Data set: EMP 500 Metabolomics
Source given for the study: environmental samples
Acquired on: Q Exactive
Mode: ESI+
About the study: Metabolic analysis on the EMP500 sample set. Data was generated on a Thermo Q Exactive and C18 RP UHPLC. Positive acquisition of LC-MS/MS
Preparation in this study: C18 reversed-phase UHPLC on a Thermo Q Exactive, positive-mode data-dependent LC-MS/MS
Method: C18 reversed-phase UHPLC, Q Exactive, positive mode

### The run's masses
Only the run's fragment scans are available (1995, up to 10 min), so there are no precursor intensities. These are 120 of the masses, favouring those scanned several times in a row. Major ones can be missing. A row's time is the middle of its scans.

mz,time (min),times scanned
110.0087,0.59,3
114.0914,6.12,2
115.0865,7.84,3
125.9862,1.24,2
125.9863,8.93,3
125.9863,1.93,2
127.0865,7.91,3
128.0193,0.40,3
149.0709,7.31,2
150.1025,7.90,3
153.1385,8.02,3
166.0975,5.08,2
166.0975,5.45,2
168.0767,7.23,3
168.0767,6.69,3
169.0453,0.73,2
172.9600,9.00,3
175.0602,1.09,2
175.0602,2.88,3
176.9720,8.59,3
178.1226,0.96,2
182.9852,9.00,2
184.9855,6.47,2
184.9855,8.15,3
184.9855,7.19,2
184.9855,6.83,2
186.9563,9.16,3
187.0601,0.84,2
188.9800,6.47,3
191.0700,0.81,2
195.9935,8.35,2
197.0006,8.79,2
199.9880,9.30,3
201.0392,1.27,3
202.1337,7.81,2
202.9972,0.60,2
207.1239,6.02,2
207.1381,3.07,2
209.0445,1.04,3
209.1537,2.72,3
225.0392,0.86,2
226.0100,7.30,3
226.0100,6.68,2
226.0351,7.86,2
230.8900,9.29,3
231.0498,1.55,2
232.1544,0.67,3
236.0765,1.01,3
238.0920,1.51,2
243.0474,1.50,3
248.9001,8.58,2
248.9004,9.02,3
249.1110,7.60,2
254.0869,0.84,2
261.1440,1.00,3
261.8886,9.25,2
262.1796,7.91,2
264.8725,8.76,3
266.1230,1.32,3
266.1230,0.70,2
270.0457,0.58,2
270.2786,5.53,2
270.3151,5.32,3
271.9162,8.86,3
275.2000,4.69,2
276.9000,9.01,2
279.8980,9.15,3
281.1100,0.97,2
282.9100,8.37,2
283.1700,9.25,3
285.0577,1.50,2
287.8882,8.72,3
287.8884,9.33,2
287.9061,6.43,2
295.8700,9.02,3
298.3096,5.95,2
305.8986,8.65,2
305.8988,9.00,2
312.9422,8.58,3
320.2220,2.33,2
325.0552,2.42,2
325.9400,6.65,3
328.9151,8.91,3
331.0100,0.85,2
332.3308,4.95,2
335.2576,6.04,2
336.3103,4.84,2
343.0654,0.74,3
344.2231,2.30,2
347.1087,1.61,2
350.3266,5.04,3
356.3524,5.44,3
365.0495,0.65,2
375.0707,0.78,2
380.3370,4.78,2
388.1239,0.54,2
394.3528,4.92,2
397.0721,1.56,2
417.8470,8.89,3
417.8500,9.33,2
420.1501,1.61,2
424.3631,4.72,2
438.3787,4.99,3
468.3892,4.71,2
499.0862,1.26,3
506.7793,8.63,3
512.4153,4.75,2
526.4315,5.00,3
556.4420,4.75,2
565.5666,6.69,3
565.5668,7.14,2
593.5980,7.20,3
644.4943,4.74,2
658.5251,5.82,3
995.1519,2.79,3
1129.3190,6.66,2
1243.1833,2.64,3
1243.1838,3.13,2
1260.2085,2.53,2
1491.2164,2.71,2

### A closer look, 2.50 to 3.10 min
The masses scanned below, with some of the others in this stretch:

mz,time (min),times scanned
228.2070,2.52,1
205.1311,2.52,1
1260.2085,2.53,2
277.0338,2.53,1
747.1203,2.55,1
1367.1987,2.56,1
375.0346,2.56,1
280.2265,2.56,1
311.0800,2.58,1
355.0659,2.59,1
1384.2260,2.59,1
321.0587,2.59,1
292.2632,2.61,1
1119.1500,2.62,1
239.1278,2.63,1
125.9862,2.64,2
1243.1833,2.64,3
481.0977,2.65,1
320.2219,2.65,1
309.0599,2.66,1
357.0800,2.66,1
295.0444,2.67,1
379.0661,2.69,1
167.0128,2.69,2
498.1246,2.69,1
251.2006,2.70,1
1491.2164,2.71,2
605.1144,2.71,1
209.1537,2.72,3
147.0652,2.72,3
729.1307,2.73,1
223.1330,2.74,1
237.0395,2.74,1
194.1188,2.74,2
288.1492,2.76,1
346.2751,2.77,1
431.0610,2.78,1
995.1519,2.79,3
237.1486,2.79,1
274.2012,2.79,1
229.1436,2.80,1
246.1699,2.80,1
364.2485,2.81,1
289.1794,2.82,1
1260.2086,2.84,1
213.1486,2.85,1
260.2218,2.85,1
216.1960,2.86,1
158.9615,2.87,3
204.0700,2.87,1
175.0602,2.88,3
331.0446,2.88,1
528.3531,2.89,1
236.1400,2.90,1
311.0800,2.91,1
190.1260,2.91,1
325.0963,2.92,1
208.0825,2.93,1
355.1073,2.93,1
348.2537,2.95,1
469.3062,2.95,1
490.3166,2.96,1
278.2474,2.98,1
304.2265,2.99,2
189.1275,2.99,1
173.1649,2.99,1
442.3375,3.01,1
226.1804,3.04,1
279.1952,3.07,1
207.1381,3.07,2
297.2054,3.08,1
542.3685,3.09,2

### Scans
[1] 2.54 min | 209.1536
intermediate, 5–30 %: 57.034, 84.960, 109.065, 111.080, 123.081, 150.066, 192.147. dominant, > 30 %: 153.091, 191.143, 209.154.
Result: Composition C13H21O2+; not identified further.
Peak formulas, by exact mass:
- m/z 57.034 C3H5O+
- m/z 109.065 C7H9O+
- m/z 111.080 C7H11O+
- m/z 123.081 C8H11O+
- m/z 153.091 C9H13O2+
- m/z 191.143 C13H19O+
- m/z 209.154 precursor

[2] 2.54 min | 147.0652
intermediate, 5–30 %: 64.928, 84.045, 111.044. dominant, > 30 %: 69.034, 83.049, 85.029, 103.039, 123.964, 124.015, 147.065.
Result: Composition C6H11O4+; not identified further.
Peak formulas, by exact mass:
- m/z 69.034 C4H5O+
- m/z 83.049 C5H7O+
- m/z 85.029 C4H5O2+
- m/z 103.039 C4H7O3+
- m/z 111.044 C6H7O2+
- m/z 147.065 precursor
Possible structures (probability):
- Isosorbide, OC1COC2C(O)COC12 as [M+H]+ 21%
- 1,5-anhydro-glucitol, OCC1OCC(O)C(O)C1O as [M+H-H2O]+ 8%
- Arabino-2-deoxyhexose, OCC1OC(O)CC(O)C1O as [M+H-H2O]+ 7%
- 2-[(1R)-1,2-dihydroxyethyl]oxolane-3,4-diol, OCC(O)C1OCC(O)C1O as [M+H-H2O]+ 5%
- 5-[(1R)-1,2-dihydroxyethyl]oxolane-2,4-diol, OCC(O)C1OC(O)CC1O as [M+H-H2O]+ 3%
- something else 56%

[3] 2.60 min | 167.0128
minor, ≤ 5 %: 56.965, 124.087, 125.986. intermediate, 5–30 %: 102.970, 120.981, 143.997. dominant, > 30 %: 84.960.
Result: Likely inorganic or metal-containing ion.

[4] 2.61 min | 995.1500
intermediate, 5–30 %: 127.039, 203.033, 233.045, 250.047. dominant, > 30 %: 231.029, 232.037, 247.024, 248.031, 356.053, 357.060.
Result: Ion C48H35O24+, likely [M+H]+ of C48H34O24; structure open.
Peak formulas, by exact mass:
- m/z 127.039 C6H7O3+
- m/z 203.033 C11H7O4+
- m/z 231.029 C12H7O5+
- m/z 232.037 C12H8O5+•
- m/z 233.045 C12H9O5+
- m/z 247.024 C12H7O6+
- m/z 248.031 C12H8O6+•
- m/z 250.047 C12H10O6+•
- m/z 356.053 C18H12O8+•
- m/z 357.060 C18H13O8+
Possible structures for C48H34O24 [M+H]+ (probability):
- Octaphlorethol A, Oc1cc(O)cc(Oc2c(O)cc(Oc3c(O)cc(Oc4c(O)cc(Oc5cc(O)c(Oc6cc(O)c(Oc7cc(O)c(Oc8c(O)cc(O)cc8O)c(O)c7)c(O)c6)c(O)c5)cc4O)cc3O)cc2O)c1 11%
- Oc1cc(O)cc(Oc2c(Oc3c(O)cc(Oc4c(O)cc(O)cc4O)c(-c4c(O)cc(O)cc4O)c3O)cc(O)cc2Oc2c(O)cc(Oc3c(O)cc(O)cc3O)c(-c3c(O)cc(O)cc3O)c2O)c1 6%
- something else 83%

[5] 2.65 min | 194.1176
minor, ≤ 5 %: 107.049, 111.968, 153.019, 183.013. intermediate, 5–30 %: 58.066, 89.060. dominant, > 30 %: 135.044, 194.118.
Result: Ion C11H16NO2+, likely [M]+ of C11H16NO2; structure open.
Peak formulas, by exact mass:
- m/z 58.066 C3H8N+
- m/z 135.044 C8H7O2+
- m/z 194.118 precursor
Possible structures for C11H16NO2 [M]+ (probability):
- (4-carboxyphenyl)methyl-trimethylazanium, C[N+](C)(C)Cc1ccc(C(=O)O)cc1 57%
- (3-carboxyphenyl)methyl-trimethylazanium, C[N+](C)(C)Cc1cccc(C(=O)O)c1 6%
- something else 37%

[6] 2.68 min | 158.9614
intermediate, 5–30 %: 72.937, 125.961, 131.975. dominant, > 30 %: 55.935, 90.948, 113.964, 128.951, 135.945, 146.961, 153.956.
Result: Likely salt cluster ion.

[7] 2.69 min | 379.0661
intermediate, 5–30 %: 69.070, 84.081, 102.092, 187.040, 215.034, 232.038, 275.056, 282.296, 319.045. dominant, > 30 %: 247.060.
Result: Ion formula probably C17H15O10+.
Peak formulas, by exact mass:
- m/z 69.070 C5H9+
- m/z 187.040 C11H7O3+
- m/z 215.034 C12H7O4+
- m/z 232.038 C12H8O5+•
- m/z 247.060 C13H11O5+
- m/z 275.056 C14H11O6+
- m/z 319.045 C15H11O8+

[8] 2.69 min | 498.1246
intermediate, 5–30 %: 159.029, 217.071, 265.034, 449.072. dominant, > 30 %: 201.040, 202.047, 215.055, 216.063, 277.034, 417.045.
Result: Ion formula probably C21H24NO13+. This ion alone may not settle the call.
Peak formulas, by exact mass:
- m/z 159.029 C6H7O5+
- m/z 201.040 C8H9O6+
- m/z 202.047 C8H10O6+•
- m/z 215.055 C9H11O6+
- m/z 216.063 C9H12O6+•
- m/z 217.071 C9H13O6+
- m/z 265.034 C12H9O7+
- m/z 277.034 C13H9O7+
- m/z 417.045 C19H13O11+
- m/z 449.072 C20H17O12+

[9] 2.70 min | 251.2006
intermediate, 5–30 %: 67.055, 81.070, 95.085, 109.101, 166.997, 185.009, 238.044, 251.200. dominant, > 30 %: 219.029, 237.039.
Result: Ion formula probably C16H27O2+. This spectrum alone may not be enough to confirm it. Some main peaks are unassigned, so the spectrum may be mixed.

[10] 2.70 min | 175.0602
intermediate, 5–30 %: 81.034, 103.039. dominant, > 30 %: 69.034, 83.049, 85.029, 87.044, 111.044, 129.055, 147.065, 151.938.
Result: The ion is best explained as C7H11O5+.
Peak formulas, by exact mass:
- m/z 69.034 C4H5O+
- m/z 81.034 C5H5O+
- m/z 83.049 C5H7O+
- m/z 85.029 C4H5O2+
- m/z 87.044 C4H7O2+
- m/z 103.039 C4H7O3+
- m/z 111.044 C6H7O2+
- m/z 129.055 C6H9O3+
- m/z 147.065 C6H11O4+

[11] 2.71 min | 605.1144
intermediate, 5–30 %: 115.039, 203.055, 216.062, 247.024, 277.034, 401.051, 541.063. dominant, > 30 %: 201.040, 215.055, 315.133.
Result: Ion formula probably C27H25O16+.
Peak formulas, by exact mass:
- m/z 115.039 C5H7O3+
- m/z 201.040 C8H9O6+
- m/z 203.055 C8H11O6+
- m/z 215.055 C9H11O6+
- m/z 216.062 C9H12O6+•
- m/z 247.024 C12H7O6+
- m/z 277.034 C13H9O7+
- m/z 401.051 C19H13O10+
- m/z 541.063 C25H17O14+

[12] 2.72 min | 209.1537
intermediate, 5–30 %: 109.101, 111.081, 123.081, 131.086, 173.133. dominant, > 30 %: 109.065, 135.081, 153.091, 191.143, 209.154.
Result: Composition C13H21O2+; not identified further.
Peak formulas, by exact mass:
- m/z 109.065 C7H9O+
- m/z 109.101 C8H13+
- m/z 111.081 C7H11O+
- m/z 123.081 C8H11O+
- m/z 131.086 C10H11+
- m/z 135.081 C9H11O+
- m/z 153.091 C9H13O2+
- m/z 173.133 C13H17+
- m/z 191.143 C13H19O+
- m/z 209.154 precursor

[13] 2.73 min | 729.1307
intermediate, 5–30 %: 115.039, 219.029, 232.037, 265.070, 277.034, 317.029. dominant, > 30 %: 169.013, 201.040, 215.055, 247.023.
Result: Tentative formulas, best first: C33H29O19+ 0.64. If right, neutral C33H28O19, [M+H]+. Under C33H29O19+: fragment formulas: 317.029 C15H9O8+, 277.034 C13H9O7+, 265.070 C13H13O6+, 247.023 C12H7O6+, 219.029 C11H7O5+, 215.055 C9H11O6+, 201.040 C8H9O6+, 169.013 C7H5O5+, 115.039 C5H7O3+.

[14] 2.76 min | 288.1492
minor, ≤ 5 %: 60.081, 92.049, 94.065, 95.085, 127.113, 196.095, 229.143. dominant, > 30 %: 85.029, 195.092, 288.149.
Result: Ion C19H18N3+, likely [M+H]+ of C19H17N3; structure open. Likely class: Benzene and substituted derivatives.
Peak formulas, by exact mass:
- m/z 92.049 C6H6N+
- m/z 94.065 C6H8N+
- m/z 195.092 C13H11N2+
- m/z 288.149 precursor
Possible structures for C19H17N3 [M+H]+ (probability):
- Triphenylguanidine, c1ccc(N=C(Nc2ccccc2)Nc2ccccc2)cc1 12%
- something else 88%

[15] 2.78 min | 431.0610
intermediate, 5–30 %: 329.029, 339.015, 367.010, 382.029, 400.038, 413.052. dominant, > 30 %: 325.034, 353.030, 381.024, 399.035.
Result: Composition C20H15O11+; not identified further.
Peak formulas, by exact mass:
- m/z 325.034 C17H9O7+
- m/z 329.029 C16H9O8+
- m/z 399.035 C19H11O10+
- m/z 413.052 C20H13O10+

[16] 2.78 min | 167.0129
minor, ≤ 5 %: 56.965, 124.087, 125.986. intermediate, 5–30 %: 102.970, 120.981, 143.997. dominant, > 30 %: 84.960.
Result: Likely inorganic or metal-containing ion.

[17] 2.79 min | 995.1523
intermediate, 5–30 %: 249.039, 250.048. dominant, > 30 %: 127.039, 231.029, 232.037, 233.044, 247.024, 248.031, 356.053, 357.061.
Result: Ion formula probably C48H35O24+.
Peak formulas, by exact mass:
- m/z 127.039 C6H7O3+
- m/z 231.029 C12H7O5+
- m/z 232.037 C12H8O5+•
- m/z 233.044 C12H9O5+
- m/z 247.024 C12H7O6+
- m/z 248.031 C12H8O6+•
- m/z 249.039 C12H9O6+
- m/z 250.048 C12H10O6+•
- m/z 356.053 C18H12O8+•
- m/z 357.061 C18H13O8+

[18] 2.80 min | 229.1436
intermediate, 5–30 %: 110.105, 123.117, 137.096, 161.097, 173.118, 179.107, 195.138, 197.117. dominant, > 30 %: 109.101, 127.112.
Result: Ion C12H21O4+, likely [M+H]+ of C12H20O4; structure open. Likely class: Keto acids and derivatives.
Peak formulas, by exact mass:
- m/z 109.101 C8H13+
- m/z 123.117 C9H15+
- m/z 127.112 C8H15O+
- m/z 137.096 C9H13O+
- m/z 161.097 C11H13O+
- m/z 173.118 C9H17O3+
- m/z 179.107 C11H15O2+
- m/z 197.117 C11H17O3+

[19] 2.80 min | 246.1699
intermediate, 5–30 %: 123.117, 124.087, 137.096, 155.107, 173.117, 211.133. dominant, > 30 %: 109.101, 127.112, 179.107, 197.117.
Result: Elutes with scan 18, and the two masses fit one molecule, C12H20O4, as [M+H]+ there and [M+NH4]+ here. So this ion is probably C12H24NO4+.
Peak formulas, by exact mass:
- m/z 109.101 C8H13+
- m/z 123.117 C9H15+
- m/z 127.112 C8H15O+
- m/z 137.096 C9H13O+
- m/z 155.107 C9H15O2+
- m/z 173.117 C9H17O3+
- m/z 179.107 C11H15O2+
- m/z 197.117 C11H17O3+
- m/z 211.133 C12H19O3+

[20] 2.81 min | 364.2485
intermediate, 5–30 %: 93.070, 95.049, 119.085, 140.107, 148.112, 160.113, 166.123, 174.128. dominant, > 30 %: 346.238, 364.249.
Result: Composition C21H34NO4+; not identified further.
Peak formulas, by exact mass:
- m/z 93.070 C7H9+
- m/z 95.049 C6H7O+
- m/z 119.085 C9H11+
- m/z 140.107 C8H14NO+
- m/z 148.112 C10H14N+
- m/z 160.113 C11H14N+
- m/z 166.123 C10H16NO+
- m/z 174.128 C12H16N+
- m/z 346.238 C21H32NO3+
- m/z 364.249 precursor

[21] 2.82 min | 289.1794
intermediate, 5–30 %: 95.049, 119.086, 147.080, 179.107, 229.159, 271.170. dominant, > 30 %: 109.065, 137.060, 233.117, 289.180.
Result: Composition C18H25O3+; not identified further.
Peak formulas, by exact mass:
- m/z 95.049 C6H7O+
- m/z 109.065 C7H9O+
- m/z 119.086 C9H11+
- m/z 137.060 C8H9O2+
- m/z 147.080 C10H11O+
- m/z 179.107 C11H15O2+
- m/z 229.159 C16H21O+
- m/z 233.117 C14H17O3+
- m/z 271.170 C18H23O2+
- m/z 289.180 precursor

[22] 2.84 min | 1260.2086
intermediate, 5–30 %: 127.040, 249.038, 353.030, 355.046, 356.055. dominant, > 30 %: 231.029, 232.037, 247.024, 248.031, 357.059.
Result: Ion formula probably C60H46NO30+.
Peak formulas, by exact mass:
- m/z 127.040 C6H7O3+
- m/z 231.029 C12H7O5+
- m/z 232.037 C12H8O5+•
- m/z 247.024 C12H7O6+
- m/z 248.031 C12H8O6+•
- m/z 355.046 C18H11O8+
- m/z 357.059 C18H13O8+

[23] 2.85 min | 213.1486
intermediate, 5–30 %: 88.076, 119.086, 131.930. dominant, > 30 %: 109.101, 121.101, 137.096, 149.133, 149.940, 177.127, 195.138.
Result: Composition C12H21O3+; not identified further.
Peak formulas, by exact mass:
- m/z 109.101 C8H13+
- m/z 119.086 C9H11+
- m/z 121.101 C9H13+
- m/z 137.096 C9H13O+
- m/z 149.133 C11H17+
- m/z 177.127 C12H17O+
- m/z 195.138 C12H19O2+

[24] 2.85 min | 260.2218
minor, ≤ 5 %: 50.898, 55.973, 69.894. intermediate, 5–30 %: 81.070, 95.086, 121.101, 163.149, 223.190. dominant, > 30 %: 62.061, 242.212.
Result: Ion C14H30NO3+, likely [M+H]+ of C14H29NO3; structure open. Likely class: Organonitrogen compounds.
Peak formulas, by exact mass:
- m/z 62.061 C2H8NO+
- m/z 81.070 C6H9+
- m/z 95.086 C7H11+
- m/z 121.101 C9H13+
- m/z 163.149 C12H19+
- m/z 242.212 C14H28NO2+
Possible structures for C14H29NO3 [M+H]+ (probability):
- O=C(CCCCCCCCCCCO)NCCO (in silico) 6%
- CCCCCCCCCC(O)CC(=O)NCCO (in silico) 5%
- something else 89%

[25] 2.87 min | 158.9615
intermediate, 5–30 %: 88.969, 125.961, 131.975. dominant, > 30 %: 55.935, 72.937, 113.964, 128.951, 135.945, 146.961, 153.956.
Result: Likely salt cluster ion.

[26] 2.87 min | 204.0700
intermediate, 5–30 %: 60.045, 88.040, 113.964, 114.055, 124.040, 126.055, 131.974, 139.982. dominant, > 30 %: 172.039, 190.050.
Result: By mass alone: 114.055 C5H8NO2+, 88.040 C3H6NO2+, 60.045 C2H6NO+.

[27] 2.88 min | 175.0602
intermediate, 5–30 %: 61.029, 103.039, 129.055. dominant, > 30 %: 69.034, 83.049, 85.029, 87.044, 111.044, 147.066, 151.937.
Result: Composition C7H11O5+; not identified further.
Peak formulas, by exact mass:
- m/z 61.029 C2H5O2+
- m/z 69.034 C4H5O+
- m/z 83.049 C5H7O+
- m/z 85.029 C4H5O2+
- m/z 87.044 C4H7O2+
- m/z 103.039 C4H7O3+
- m/z 111.044 C6H7O2+
- m/z 129.055 C6H9O3+
- m/z 147.066 C6H11O4+

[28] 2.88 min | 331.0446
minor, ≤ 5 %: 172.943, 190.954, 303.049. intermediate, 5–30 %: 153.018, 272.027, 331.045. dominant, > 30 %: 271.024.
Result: Ion formula probably C16H11O8+.
Peak formulas, by exact mass:
- m/z 153.018 C7H5O4+
- m/z 331.045 precursor

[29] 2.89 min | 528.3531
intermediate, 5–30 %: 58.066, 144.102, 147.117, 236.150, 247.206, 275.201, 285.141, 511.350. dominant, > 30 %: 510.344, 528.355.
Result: Tentatively the lipid LDGTS 18:3;O2 (C28H49NO8, [M+H]+). This scan alone may not settle the call.
Peak formulas, by exact mass:
- m/z 58.066 C3H8N+
- m/z 144.102 C7H14NO2+
- m/z 147.117 C11H15+
- m/z 236.150 C10H22NO5+
- m/z 247.206 C17H27O+
- m/z 275.201 C18H27O2+
- m/z 510.344 C28H48NO7+
- m/z 528.355 precursor

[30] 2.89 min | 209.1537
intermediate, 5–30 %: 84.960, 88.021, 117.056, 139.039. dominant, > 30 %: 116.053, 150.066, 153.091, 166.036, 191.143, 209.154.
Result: Ion formula probably C13H21O2+. Some main peaks are unassigned, so the spectrum may be mixed.

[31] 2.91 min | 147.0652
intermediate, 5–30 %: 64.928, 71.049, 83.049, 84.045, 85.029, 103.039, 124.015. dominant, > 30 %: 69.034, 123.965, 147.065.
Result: Composition C6H11O4+; not identified further. Possibly formed in the source.

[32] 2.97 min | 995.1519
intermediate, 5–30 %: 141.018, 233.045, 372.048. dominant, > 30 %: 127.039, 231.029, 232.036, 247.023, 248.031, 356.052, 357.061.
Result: Ion C48H35O24+, likely [M+H]+ of C48H34O24; structure open.
Peak formulas, by exact mass:
- m/z 127.039 C6H7O3+
- m/z 141.018 C6H5O4+
- m/z 231.029 C12H7O5+
- m/z 232.036 C12H8O5+•
- m/z 233.045 C12H9O5+
- m/z 247.023 C12H7O6+
- m/z 248.031 C12H8O6+•
- m/z 356.052 C18H12O8+•
- m/z 357.061 C18H13O8+
- m/z 372.048 C18H12O9+•
Possible structures for C48H34O24 [M+H]+ (probability):
- Octaphlorethol A, Oc1cc(O)cc(Oc2c(O)cc(Oc3c(O)cc(Oc4c(O)cc(Oc5cc(O)c(Oc6cc(O)c(Oc7cc(O)c(Oc8c(O)cc(O)cc8O)c(O)c7)c(O)c6)c(O)c5)cc4O)cc3O)cc2O)c1 11%
- Oc1cc(O)cc(Oc2c(Oc3c(O)cc(Oc4c(O)cc(O)cc4O)c(-c4c(O)cc(O)cc4O)c3O)cc(O)cc2Oc2c(O)cc(Oc3c(O)cc(O)cc3O)c(-c3c(O)cc(O)cc3O)c2O)c1 6%
- something else 83%

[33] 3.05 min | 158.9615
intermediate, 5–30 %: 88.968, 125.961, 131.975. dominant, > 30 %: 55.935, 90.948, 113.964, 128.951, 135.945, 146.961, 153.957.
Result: Likely salt cluster ion.

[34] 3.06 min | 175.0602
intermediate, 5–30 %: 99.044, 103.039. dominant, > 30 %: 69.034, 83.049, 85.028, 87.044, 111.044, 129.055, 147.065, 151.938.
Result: Formula only (level 4): ion C7H11O5+; adduct uncertain.
Peak formulas, by exact mass:
- m/z 69.034 C4H5O+
- m/z 83.049 C5H7O+
- m/z 85.028 C4H5O2+
- m/z 87.044 C4H7O2+
- m/z 99.044 C5H7O2+
- m/z 103.039 C4H7O3+
- m/z 111.044 C6H7O2+
- m/z 129.055 C6H9O3+
- m/z 147.065 C6H11O4+

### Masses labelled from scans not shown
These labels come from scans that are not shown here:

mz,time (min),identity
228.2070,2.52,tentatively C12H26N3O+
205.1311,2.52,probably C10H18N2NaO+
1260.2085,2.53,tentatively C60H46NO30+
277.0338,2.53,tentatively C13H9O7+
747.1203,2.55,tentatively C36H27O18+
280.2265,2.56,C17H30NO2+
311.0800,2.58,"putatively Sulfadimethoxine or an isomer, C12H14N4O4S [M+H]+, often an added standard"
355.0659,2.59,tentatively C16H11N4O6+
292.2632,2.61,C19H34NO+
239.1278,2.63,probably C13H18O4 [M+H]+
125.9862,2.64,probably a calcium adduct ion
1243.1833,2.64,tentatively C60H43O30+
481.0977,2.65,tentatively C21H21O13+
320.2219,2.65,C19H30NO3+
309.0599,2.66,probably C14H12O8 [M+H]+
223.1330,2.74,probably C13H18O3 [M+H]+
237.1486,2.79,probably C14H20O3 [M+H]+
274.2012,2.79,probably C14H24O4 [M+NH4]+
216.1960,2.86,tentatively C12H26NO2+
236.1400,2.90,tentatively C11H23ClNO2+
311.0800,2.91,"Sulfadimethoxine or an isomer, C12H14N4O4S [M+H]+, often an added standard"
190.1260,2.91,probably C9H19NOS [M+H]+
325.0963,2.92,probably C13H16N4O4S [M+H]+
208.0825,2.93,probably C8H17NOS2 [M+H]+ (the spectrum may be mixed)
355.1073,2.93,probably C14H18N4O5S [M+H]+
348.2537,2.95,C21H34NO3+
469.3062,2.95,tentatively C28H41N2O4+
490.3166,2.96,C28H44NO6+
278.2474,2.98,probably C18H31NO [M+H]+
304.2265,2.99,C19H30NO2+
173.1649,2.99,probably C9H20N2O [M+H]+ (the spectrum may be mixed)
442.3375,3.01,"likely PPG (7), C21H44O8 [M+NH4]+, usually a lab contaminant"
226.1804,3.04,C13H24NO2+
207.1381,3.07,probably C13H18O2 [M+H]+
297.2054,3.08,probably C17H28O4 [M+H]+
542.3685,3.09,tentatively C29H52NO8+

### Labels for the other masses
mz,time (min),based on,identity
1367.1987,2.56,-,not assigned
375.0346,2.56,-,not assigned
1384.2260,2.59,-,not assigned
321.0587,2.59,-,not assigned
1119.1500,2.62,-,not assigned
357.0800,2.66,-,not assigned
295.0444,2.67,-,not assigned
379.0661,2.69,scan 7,tentatively C17H15O10+
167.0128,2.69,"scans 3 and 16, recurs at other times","probably an inorganic or metal-containing ion (perhaps background, or a peak's tail)"
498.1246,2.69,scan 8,tentatively C21H24NO13+
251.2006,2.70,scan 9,tentatively C16H27O2+ (the spectrum may be mixed)
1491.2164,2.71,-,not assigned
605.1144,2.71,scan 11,tentatively C27H25O16+
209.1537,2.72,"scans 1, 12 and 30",C13H21O2+
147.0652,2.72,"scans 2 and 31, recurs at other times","C6H11O4+ (perhaps background, or a peak's tail)"
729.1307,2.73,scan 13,not assigned
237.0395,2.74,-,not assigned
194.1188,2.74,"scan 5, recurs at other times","probably C11H16NO2 [M]+ (perhaps background, or a peak's tail)"
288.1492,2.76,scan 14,probably C19H17N3 [M+H]+
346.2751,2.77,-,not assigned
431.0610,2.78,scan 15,C20H15O11+
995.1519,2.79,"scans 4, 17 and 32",probably C48H34O24 [M+H]+
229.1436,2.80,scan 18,probably C12H20O4 [M+H]+
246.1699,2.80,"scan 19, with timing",probably [M+NH4]+ of the molecule that gives 229.1436 (C12H20O4)
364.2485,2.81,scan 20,C21H34NO4+
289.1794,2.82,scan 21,C18H25O3+
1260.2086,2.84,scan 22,tentatively C60H46NO30+
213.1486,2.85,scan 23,C12H21O3+
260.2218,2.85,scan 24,probably C14H29NO3 [M+H]+
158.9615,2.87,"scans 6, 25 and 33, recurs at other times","probably a salt cluster ion (perhaps background, or a peak's tail)"
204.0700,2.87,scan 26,not assigned
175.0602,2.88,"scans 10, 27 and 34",C7H11O5+
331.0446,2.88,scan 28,tentatively C16H11O8+
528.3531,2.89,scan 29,"tentatively LDGTS 18:3;O2, C28H49NO8 [M+H]+"
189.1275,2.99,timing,probably [M+H-H2O]+ of the molecule that gives 207.1381 (C13H18O2)
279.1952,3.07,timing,probably [M+H-H2O]+ of the molecule that gives 297.2054 (C17H28O4)

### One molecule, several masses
- At 2.80 min, 2 masses probably come from one molecule, C12H20O4: 229.1436 [M+H]+ and 246.1699 [M+NH4]+.
- At 3.07 min, 2 masses probably come from one molecule, C13H18O2: 207.1381 [M+H]+ and 189.1275 [M+H-H2O]+.
- At 3.08 min, 2 masses probably come from one molecule, C17H28O4: 297.2054 [M+H]+ and 279.1952 [M+H-H2O]+.